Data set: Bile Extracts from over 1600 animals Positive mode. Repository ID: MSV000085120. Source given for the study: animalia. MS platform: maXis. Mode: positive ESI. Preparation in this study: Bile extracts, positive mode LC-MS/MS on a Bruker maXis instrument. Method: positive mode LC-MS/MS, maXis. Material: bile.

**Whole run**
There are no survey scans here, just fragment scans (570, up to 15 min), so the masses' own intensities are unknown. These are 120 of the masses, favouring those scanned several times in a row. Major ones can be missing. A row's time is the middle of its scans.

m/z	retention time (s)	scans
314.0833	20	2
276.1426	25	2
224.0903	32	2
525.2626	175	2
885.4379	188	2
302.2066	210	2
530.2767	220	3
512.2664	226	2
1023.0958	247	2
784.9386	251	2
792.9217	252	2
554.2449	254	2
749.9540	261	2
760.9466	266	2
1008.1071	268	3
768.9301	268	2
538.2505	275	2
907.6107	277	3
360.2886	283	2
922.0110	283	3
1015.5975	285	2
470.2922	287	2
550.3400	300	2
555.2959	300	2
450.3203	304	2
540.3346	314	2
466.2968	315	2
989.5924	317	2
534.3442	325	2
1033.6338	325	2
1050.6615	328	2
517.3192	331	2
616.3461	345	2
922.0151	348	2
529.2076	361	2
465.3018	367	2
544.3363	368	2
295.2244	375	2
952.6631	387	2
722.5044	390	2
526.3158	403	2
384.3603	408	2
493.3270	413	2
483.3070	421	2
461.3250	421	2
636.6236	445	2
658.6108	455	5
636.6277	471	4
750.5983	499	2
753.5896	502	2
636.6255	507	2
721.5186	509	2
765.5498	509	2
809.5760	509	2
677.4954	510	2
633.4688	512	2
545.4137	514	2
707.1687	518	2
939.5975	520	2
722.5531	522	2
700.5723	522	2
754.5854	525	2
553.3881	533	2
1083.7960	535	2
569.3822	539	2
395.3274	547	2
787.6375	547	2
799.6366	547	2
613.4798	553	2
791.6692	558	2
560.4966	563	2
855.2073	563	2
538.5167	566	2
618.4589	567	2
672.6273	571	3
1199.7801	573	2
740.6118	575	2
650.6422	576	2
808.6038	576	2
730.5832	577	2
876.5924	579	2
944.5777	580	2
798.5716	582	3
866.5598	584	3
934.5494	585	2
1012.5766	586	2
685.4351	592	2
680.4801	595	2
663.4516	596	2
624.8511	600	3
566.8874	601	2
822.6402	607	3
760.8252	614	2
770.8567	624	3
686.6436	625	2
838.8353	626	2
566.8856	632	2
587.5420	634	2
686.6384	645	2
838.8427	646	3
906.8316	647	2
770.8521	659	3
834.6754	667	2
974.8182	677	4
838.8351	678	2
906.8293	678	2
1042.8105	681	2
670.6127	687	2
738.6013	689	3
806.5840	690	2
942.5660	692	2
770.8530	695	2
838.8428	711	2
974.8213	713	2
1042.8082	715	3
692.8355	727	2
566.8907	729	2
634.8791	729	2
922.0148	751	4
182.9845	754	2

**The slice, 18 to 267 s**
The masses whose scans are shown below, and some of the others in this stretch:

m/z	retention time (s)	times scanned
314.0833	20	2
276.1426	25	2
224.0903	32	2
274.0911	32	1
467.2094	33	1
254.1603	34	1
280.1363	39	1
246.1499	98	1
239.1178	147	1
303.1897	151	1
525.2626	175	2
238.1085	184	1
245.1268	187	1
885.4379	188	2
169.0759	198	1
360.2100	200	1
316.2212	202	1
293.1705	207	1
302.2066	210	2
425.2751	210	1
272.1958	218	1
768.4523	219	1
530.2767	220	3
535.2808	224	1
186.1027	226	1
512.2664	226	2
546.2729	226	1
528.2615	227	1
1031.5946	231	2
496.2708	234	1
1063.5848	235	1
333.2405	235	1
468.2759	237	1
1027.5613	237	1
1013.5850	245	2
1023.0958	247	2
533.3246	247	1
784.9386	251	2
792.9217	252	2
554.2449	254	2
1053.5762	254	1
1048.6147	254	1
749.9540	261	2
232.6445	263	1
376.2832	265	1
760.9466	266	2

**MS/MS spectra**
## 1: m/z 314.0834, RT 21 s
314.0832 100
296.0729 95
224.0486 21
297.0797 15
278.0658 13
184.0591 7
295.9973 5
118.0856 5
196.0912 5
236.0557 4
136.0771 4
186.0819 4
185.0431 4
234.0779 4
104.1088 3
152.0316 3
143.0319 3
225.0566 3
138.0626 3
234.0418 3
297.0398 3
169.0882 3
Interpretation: Tentatively N-Fructosyl pyroglutamate, O=C(O)C1CCC(=O)N1CC1(O)OC(CO)C(O)C1O or a related isomer (C11H17NO8, [M+Na]+). Confidence 0.51.
Peaks:
- 118.0856 C5H12NO2+
- 136.0771 C8H10NO+
- 236.0557 C11H10NO5+
- 296.0729 C11H15NNaO7+ (loss of H2O)
- 314.0832 precursor
Structure candidates for C11H17NO8 [M+Na]+, most likely first:
- N-Fructosyl pyroglutamate, O=C(O)C1CCC(=O)N1CC1(O)OC(CO)C(O)C1O, p=0.17
- O=C(O)C1CCC(=O)N1CC1(O)OCC(O)C(O)C1O, p=0.09
- none of these, p=0.74

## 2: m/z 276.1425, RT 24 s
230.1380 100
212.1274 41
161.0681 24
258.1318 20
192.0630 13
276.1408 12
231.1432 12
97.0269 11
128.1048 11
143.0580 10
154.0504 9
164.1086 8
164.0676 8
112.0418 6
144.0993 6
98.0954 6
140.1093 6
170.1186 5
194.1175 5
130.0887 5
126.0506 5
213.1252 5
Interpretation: Composition C12H22NO6+; not identified further. Confidence 1.00. Class: Carboxylic acids and derivatives.
Peaks:
- 97.0269 C5H5O2+
- 98.0954 C6H12N+
- 164.1086 C10H14NO+
- 170.1186 C9H16NO2+
- 194.1175 C11H16NO2+
- 212.1274 C11H18NO3+ (loss of CH2O2 + H2O)
- 230.1380 C11H20NO4+ (loss of CH2O2)
- 258.1318 C12H20NO5+ (loss of H2O)
- 276.1408 precursor
Structure candidates for C12H23NO7 [M+H-H2O]+, most likely first:
- CC(C)CC(NCC(=O)C(O)C(O)C(O)CO)C(=O)O, p=0.17
- CC(C)CC(NC(C=O)C(O)C(O)C(O)CO)C(=O)O, p=0.16
- none of these, p=0.67

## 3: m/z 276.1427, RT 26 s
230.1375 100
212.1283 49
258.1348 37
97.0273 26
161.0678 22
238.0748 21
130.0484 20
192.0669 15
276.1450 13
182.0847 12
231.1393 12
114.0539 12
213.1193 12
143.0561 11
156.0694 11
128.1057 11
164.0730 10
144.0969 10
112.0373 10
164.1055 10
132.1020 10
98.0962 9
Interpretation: Ion formula probably C12H22NO6+. Confidence 0.80. Class: Carboxylic acids and derivatives.
Peaks:
- 97.0273 C5H5O2+
- 98.0962 C6H12N+
- 112.0373 C5H6NO2+
- 114.0539 C5H8NO2+
- 128.1057 C7H14NO+
- 130.0484 C5H8NO3+
- 132.1020 C6H14NO2+
- 164.1055 C10H14NO+
- 192.0669 C10H10NO3+
- 212.1283 C11H18NO3+ (loss of CH2O2 + H2O)
- 230.1375 C11H20NO4+ (loss of CH2O2)
- 258.1348 C12H20NO5+ (loss of H2O)

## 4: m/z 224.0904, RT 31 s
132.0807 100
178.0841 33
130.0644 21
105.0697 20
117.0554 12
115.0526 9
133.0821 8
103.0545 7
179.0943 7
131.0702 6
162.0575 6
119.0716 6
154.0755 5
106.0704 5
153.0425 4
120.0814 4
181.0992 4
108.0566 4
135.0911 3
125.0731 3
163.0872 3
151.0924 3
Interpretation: Tentatively 2-(carboxymethylamino)-3-phenylpropanoic acid, O=C(O)CNC(Cc1ccccc1)C(=O)O (C11H13NO4, [M+H]+). Confidence 0.58. Class: Carboxylic acids and derivatives.
Peaks:
- 103.0545 C8H7+
- 105.0697 C8H9+
- 115.0526 C9H7+
- 117.0554 C5H9O3+
- 119.0716 C5H11O3+
- 130.0644 C9H8N+ (loss of C2H6O4)
- 132.0807 C9H10N+ (loss of C2H4O4)
- 178.0841 C10H12NO2+ (loss of CH2O2)
Structure candidates for C11H13NO4 [M+H]+, most likely first:
- 2-(carboxymethylamino)-3-phenylpropanoic acid, O=C(O)CNC(Cc1ccccc1)C(=O)O, p=0.58
- none of these, p=0.42

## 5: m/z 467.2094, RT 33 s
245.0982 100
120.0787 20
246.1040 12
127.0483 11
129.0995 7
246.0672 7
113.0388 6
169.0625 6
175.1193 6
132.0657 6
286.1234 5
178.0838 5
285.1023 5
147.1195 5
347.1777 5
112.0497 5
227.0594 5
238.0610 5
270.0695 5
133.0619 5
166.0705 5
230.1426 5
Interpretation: Fragments with one fitting formula: 113.0388 C9H5+. Formula candidates: C25H31N4O3S+ 0.12.

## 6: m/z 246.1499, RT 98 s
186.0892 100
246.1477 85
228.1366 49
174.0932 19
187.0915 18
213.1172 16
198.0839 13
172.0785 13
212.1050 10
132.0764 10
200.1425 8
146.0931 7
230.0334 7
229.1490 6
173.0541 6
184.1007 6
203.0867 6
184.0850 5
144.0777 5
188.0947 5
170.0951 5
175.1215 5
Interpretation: Formula candidates: C15H20NO2+ 0.76. Top candidate: [M+H]+ of C15H19NO2. If C15H20NO2+: assigned product ions: 228.1366 C15H18NO+, 212.1050 C14H14NO+, 200.1425 C14H18N+, 186.0892 C12H12NO+, 170.0951 C12H12N+.

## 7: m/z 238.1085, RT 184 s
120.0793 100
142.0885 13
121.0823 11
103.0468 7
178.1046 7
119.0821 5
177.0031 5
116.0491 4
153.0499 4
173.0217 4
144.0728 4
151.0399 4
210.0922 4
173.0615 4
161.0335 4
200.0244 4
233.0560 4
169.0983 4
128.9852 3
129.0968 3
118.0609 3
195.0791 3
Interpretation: Likely N-lactoyl-phenylalanine, CC(O)C(=O)NC(Cc1ccccc1)C(=O)O (C12H15NO4, [M+H]+). Confidence 0.85. Class: Carboxylic acids and derivatives. A better scan would help confirm this.
Peaks:
- 116.0491 C8H6N+
- 120.0793 C8H10N+ phenylalanine immonium
Structure candidates for C12H15NO4 [M+H]+, most likely first:
- N-lactoyl-phenylalanine, CC(O)C(=O)NC(Cc1ccccc1)C(=O)O, p=0.85
- none of these, p=0.15

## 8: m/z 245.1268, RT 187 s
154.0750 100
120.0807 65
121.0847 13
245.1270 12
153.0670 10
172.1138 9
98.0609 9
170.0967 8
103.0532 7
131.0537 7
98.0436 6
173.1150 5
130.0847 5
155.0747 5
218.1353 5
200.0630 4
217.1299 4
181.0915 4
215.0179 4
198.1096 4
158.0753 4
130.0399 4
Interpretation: C14H17N2O2+; most likely C14H16N2O2 as [M+H]+. No structure assigned. Confidence 0.90. Class: Carboxylic acids and derivatives.
Peaks:
- 98.0609 C5H8NO+
- 103.0532 C8H7+
- 120.0807 C8H10N+
- 130.0847 C6H12NO2+
- 153.0670 C7H9N2O2+ (loss of C7H8)
- 170.0967 C12H12N+ (loss of C2H5NO2)
- 245.1270 precursor
Structure candidates, most likely first:
- cyclo(L-Phe-D-Pro), O=C1NC(Cc2ccccc2)C(=O)N2CCCC12 as [M+H]+, p=0.28
- Prolylyphenylalanine, O=C(O)C(Cc1ccccc1)NC(=O)C1CCCN1 as [M+H-H2O]+, p=0.04
- none of these, p=0.68

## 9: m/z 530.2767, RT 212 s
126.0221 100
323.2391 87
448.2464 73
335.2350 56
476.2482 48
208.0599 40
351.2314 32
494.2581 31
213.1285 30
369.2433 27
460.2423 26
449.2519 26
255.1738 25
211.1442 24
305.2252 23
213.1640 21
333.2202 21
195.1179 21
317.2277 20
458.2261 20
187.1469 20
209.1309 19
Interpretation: Ion formula probably C26H44NO8S+. Confidence 0.85. Class: Steroids and steroid derivatives. A better scan would help confirm this.
Peaks:
- 126.0221 C2H8NO3S+
- 187.1469 C14H19+
- 208.0599 C10H10NO4+
- 209.1309 C16H17+
- 213.1640 C16H21+
- 255.1738 C18H23O+
- 305.2252 C23H29+
- 335.2350 C24H31O+
- 476.2482 C26H38NO5S+ (loss of 3 H2O)
- 494.2581 C26H40NO6S+ (loss of 2 H2O)

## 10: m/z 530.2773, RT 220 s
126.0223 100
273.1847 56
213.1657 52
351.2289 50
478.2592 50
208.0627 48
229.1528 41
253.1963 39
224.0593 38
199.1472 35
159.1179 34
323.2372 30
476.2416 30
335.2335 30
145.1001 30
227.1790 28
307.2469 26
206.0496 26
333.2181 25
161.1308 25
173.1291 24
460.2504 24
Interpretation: Ion formula probably C26H44NO8S+. Confidence 0.85. Class: Steroids and steroid derivatives.
Peaks:
- 126.0223 C2H8NO3S+
- 145.1001 C11H13+
- 159.1179 C12H15+
- 161.1308 C12H17+
- 199.1472 C15H19+
- 206.0496 C7H12NO4S+
- 208.0627 C7H14NO4S+
- 224.0593 C7H14NO5S+
- 227.1790 C17H23+
- 333.2181 C24H29O+
- 335.2335 C24H31O+
- 351.2289 C24H31O2+
- 476.2416 C26H38NO5S+ (loss of 3 H2O)

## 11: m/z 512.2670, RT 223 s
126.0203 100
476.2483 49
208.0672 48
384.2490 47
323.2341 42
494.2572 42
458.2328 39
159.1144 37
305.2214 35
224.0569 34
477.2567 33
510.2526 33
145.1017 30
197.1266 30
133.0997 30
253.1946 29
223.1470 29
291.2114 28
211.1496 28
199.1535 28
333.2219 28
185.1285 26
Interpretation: C26H42NO7S+; most likely C26H41NO7S as [M+H]+. No structure assigned. Confidence 0.79. Class: Steroids and steroid derivatives.
Peaks:
- 126.0203 C2H8NO3S+
- 133.0997 C10H13+
- 145.1017 C11H13+
- 223.1470 C17H19+
- 253.1946 C19H25+
- 291.2114 C19H31S+
- 323.2341 C23H31O+
- 458.2328 C26H36NO4S+ (loss of 3 H2O)
- 476.2483 C26H38NO5S+ (loss of 2 H2O)
- 494.2572 C26H40NO6S+ (loss of H2O)

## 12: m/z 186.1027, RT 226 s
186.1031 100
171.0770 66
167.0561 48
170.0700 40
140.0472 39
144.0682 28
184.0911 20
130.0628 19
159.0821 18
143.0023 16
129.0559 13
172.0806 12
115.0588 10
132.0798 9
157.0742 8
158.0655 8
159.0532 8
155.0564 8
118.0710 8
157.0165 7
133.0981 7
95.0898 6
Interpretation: Composition C11H12N3+; not identified further. A better scan would help confirm this.

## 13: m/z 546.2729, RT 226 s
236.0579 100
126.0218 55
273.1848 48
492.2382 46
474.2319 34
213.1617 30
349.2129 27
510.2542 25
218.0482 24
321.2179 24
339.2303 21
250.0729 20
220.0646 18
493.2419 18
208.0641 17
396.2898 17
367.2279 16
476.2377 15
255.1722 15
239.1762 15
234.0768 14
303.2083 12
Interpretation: Ion formula probably C26H44NO9S+. Another ion of the same compound would help confirm this. Confidence 0.72.
Peaks:
- 126.0218 C2H8NO3S+
- 208.0641 C7H14NO4S+
- 213.1617 C16H21+
- 220.0646 C8H14NO4S+
- 236.0579 C8H14NO5S+
- 239.1762 C18H23+
- 255.1722 C18H23O+
- 303.2083 C23H27+
- 321.2179 C23H29O+
- 339.2303 C23H31O2+
- 349.2129 C24H29O2+
- 396.2898 C23H42NO2S+
- 474.2319 C26H36NO5S+
- 492.2382 C26H38NO6S+ (loss of 3 H2O)
- 510.2542 C26H40NO7S+ (loss of 2 H2O)

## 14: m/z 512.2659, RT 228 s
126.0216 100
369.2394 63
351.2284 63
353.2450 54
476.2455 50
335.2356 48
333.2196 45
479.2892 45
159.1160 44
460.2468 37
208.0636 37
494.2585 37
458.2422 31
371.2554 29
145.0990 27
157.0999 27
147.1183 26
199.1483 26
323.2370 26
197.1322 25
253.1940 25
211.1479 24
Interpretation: Composition C26H42NO7S+; not identified further. Confidence 0.96. Class: Steroids and steroid derivatives.
Peaks:
- 126.0216 C2H8NO3S+
- 145.0990 C11H13+
- 157.0999 C12H13+
- 159.1160 C12H15+
- 197.1322 C15H17+
- 199.1483 C15H19+
- 208.0636 C7H14NO4S+
- 211.1479 C16H19+
- 253.1940 C19H25+
- 333.2196 C24H29O+
- 335.2356 C24H31O+
- 351.2284 C24H31O2+
- 353.2450 C24H33O2+
- 369.2394 C24H33O3+
- 371.2554 C24H35O3+
- 476.2455 C26H38NO5S+ (loss of 2 H2O)
- 494.2585 C26H40NO6S+ (loss of H2O)

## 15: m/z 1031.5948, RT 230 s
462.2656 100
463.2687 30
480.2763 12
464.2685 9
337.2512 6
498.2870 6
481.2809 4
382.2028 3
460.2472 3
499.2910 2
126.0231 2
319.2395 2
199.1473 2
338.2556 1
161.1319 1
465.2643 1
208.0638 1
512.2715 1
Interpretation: Composition C52H91N2O14S2+; not identified further. Confidence 1.00. Class: Steroids and steroid derivatives.

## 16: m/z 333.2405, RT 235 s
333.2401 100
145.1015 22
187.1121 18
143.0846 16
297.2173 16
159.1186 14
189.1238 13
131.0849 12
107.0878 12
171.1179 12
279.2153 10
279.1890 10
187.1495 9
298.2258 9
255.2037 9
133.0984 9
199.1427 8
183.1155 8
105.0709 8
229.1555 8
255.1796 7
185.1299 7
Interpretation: Composition C21H33O3+; not identified further. Confidence 1.00.
Peaks:
- 105.0709 C8H9+
- 131.0849 C10H11+
- 143.0846 C11H11+
- 145.1015 C11H13+
- 171.1179 C13H15+
- 183.1155 C14H15+
- 185.1299 C14H17+
- 187.1121 C13H15O+
- 187.1495 C14H19+
- 229.1555 C16H21O+
- 297.2173 C21H29O+ (loss of 2 H2O)
- 333.2401 precursor
Structure candidates for C21H32O3 [M+H]+, most likely first:
- Alfaxalone, CC(=O)C1CCC2C3CCC4CC(O)CCC4(C)C3C(=O)CC12C, p=0.11
- 17alpha-hydroxypregnenolone, CC(=O)C1(O)CCC2C3CC=C4CC(O)CCC4(C)C3CCC21C, p=0.03
- none of these, p=0.86

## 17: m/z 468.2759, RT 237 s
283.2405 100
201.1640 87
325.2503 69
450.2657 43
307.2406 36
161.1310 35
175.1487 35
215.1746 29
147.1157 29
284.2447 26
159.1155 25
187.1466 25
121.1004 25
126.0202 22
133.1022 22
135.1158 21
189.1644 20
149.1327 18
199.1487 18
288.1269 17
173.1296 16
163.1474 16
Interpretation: C25H43NO6S, [M+H-H2O]+, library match (level 2). SMILES CC(CC(=O)NCCS(=O)(=O)O)C1CCC2C3C(O)CC4CC(O)CCC4(C)C3CCC12C.
Peaks:
- 121.1004 C9H13+
- 133.1022 C10H13+
- 135.1158 C10H15+
- 147.1157 C11H15+
- 149.1327 C11H17+
- 159.1155 C12H15+
- 161.1310 C12H17+
- 163.1474 C12H19+
- 175.1487 C13H19+
- 187.1466 C14H19+
- 189.1644 C14H21+
- 199.1487 C15H19+
- 201.1640 C15H21+
- 283.2405 C21H31+
- 288.1269 C13H22NO4S+
- 307.2406 C23H31+
- 325.2503 C23H33O+
- 450.2657 C25H40NO4S+ (loss of H2O)

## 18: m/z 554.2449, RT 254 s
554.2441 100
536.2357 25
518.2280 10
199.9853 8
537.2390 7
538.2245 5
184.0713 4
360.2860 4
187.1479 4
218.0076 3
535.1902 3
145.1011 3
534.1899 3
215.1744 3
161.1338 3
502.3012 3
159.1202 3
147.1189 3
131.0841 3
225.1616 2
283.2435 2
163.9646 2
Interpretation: Neutral losses: H2O to 536.2357, 2 H2O to 518.2280.

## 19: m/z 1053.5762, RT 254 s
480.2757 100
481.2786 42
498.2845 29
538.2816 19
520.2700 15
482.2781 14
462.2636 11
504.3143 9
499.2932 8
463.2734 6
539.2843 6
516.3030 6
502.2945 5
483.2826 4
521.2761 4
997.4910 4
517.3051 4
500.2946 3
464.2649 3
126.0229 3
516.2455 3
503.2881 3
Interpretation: Ion formula probably C52H90N2NaO14S2+. Confidence 0.65.

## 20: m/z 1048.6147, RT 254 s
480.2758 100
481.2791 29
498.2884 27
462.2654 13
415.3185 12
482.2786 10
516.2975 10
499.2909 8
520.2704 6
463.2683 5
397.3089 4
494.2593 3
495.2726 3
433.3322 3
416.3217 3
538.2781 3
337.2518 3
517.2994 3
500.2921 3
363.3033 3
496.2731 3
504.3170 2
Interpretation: Composition C52H94N3O14S2+; not identified further. Another ion of the same compound would help confirm this. Confidence 0.96.

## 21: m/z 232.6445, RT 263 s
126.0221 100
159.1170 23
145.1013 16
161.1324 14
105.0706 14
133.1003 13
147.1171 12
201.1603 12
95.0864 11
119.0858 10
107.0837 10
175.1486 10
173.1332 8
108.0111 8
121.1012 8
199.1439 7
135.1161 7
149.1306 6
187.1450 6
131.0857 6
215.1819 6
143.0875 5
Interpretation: Unknown.

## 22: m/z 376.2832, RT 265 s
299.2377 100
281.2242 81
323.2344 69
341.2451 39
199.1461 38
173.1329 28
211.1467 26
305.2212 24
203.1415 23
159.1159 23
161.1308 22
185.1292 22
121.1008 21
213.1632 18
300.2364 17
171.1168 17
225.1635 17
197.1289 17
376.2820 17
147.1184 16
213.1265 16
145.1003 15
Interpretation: C23H38NO3+; most likely C23H37NO3 as [M+H]+. No structure assigned. Confidence 0.73. Class: Steroids and steroid derivatives.
Peaks:
- 121.1008 C9H13+
- 145.1003 C11H13+
- 159.1159 C12H15+
- 161.1308 C12H17+
- 171.1168 C13H15+
- 173.1329 C13H17+
- 199.1461 C15H19+
- 203.1415 C14H19O+
- 213.1632 C16H21+
- 281.2242 C21H29+
- 299.2377 C21H31O+ (loss of C2H7NO2)
- 323.2344 C23H31O+ (loss of 2 H2O + NH3)
- 341.2451 C23H33O2+ (loss of H2O + NH3)
- 376.2820 precursor
Structure candidates, most likely first:
- CC(CC(N)=O)C1CCC2C3C(O)CC4CC(=O)CCC4(C)C3CCC12C as [M+H]+ (in silico), p=0.16
- Pregnenolone acetate, CC(=O)OC1CCC2(C)C(=CCC3C2CCC2(C)C(C(C)=O)CCC32)C1 as [M+NH4]+, p=0.06
- CC(=O)C1C(CC(N)=O)CC2C3CCC4CC(O)CCC4(C)C3CCC21C as [M+H]+, p=0.04
- none of these, p=0.74

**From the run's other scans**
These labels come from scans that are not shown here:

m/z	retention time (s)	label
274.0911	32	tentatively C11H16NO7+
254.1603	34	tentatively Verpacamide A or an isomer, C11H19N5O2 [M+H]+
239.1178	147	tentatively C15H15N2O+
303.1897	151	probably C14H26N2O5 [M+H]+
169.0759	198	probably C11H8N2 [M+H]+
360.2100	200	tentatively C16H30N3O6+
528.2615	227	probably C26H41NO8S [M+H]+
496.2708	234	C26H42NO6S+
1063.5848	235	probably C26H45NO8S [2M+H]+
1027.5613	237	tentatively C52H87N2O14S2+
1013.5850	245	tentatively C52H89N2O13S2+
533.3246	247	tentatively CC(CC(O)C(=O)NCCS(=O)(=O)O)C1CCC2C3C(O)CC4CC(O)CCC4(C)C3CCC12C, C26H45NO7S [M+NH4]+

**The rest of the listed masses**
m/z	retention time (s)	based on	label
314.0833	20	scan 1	tentatively N-Fructosyl pyroglutamate or an isomer, C11H17NO8 [M+Na]+
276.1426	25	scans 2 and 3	C12H22NO6+
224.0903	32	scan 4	tentatively 2-(carboxymethylamino)-3-phenylpropanoic acid, C11H13NO4 [M+H]+
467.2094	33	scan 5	unassigned
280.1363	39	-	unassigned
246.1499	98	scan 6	unassigned
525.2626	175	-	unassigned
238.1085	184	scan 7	likely N-lactoyl-phenylalanine, C12H15NO4 [M+H]+
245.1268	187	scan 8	probably C14H16N2O2 [M+H]+
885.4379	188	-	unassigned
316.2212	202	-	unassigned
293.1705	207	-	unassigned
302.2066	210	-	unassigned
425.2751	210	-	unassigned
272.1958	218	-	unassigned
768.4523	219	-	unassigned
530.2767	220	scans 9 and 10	tentatively C26H44NO8S+
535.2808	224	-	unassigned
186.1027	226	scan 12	probably C11H12N3+
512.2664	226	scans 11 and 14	probably C26H41NO7S [M+H]+
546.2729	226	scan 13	tentatively C26H44NO9S+
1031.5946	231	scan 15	C52H91N2O14S2+
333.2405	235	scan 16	C21H33O3+
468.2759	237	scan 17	putatively CC(CC(=O)NCCS(=O)(=O)O)C1CCC2C3C(O)CC4CC(O)CCC4(C)C3CCC12C, C25H43NO6S [M+H-H2O]+
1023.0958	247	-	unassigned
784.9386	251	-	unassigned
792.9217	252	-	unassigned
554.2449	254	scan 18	unassigned
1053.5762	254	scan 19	tentatively C52H90N2NaO14S2+
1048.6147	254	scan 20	probably C52H94N3O14S2+
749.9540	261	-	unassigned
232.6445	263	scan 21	unassigned
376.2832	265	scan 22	probably C23H37NO3 [M+H]+
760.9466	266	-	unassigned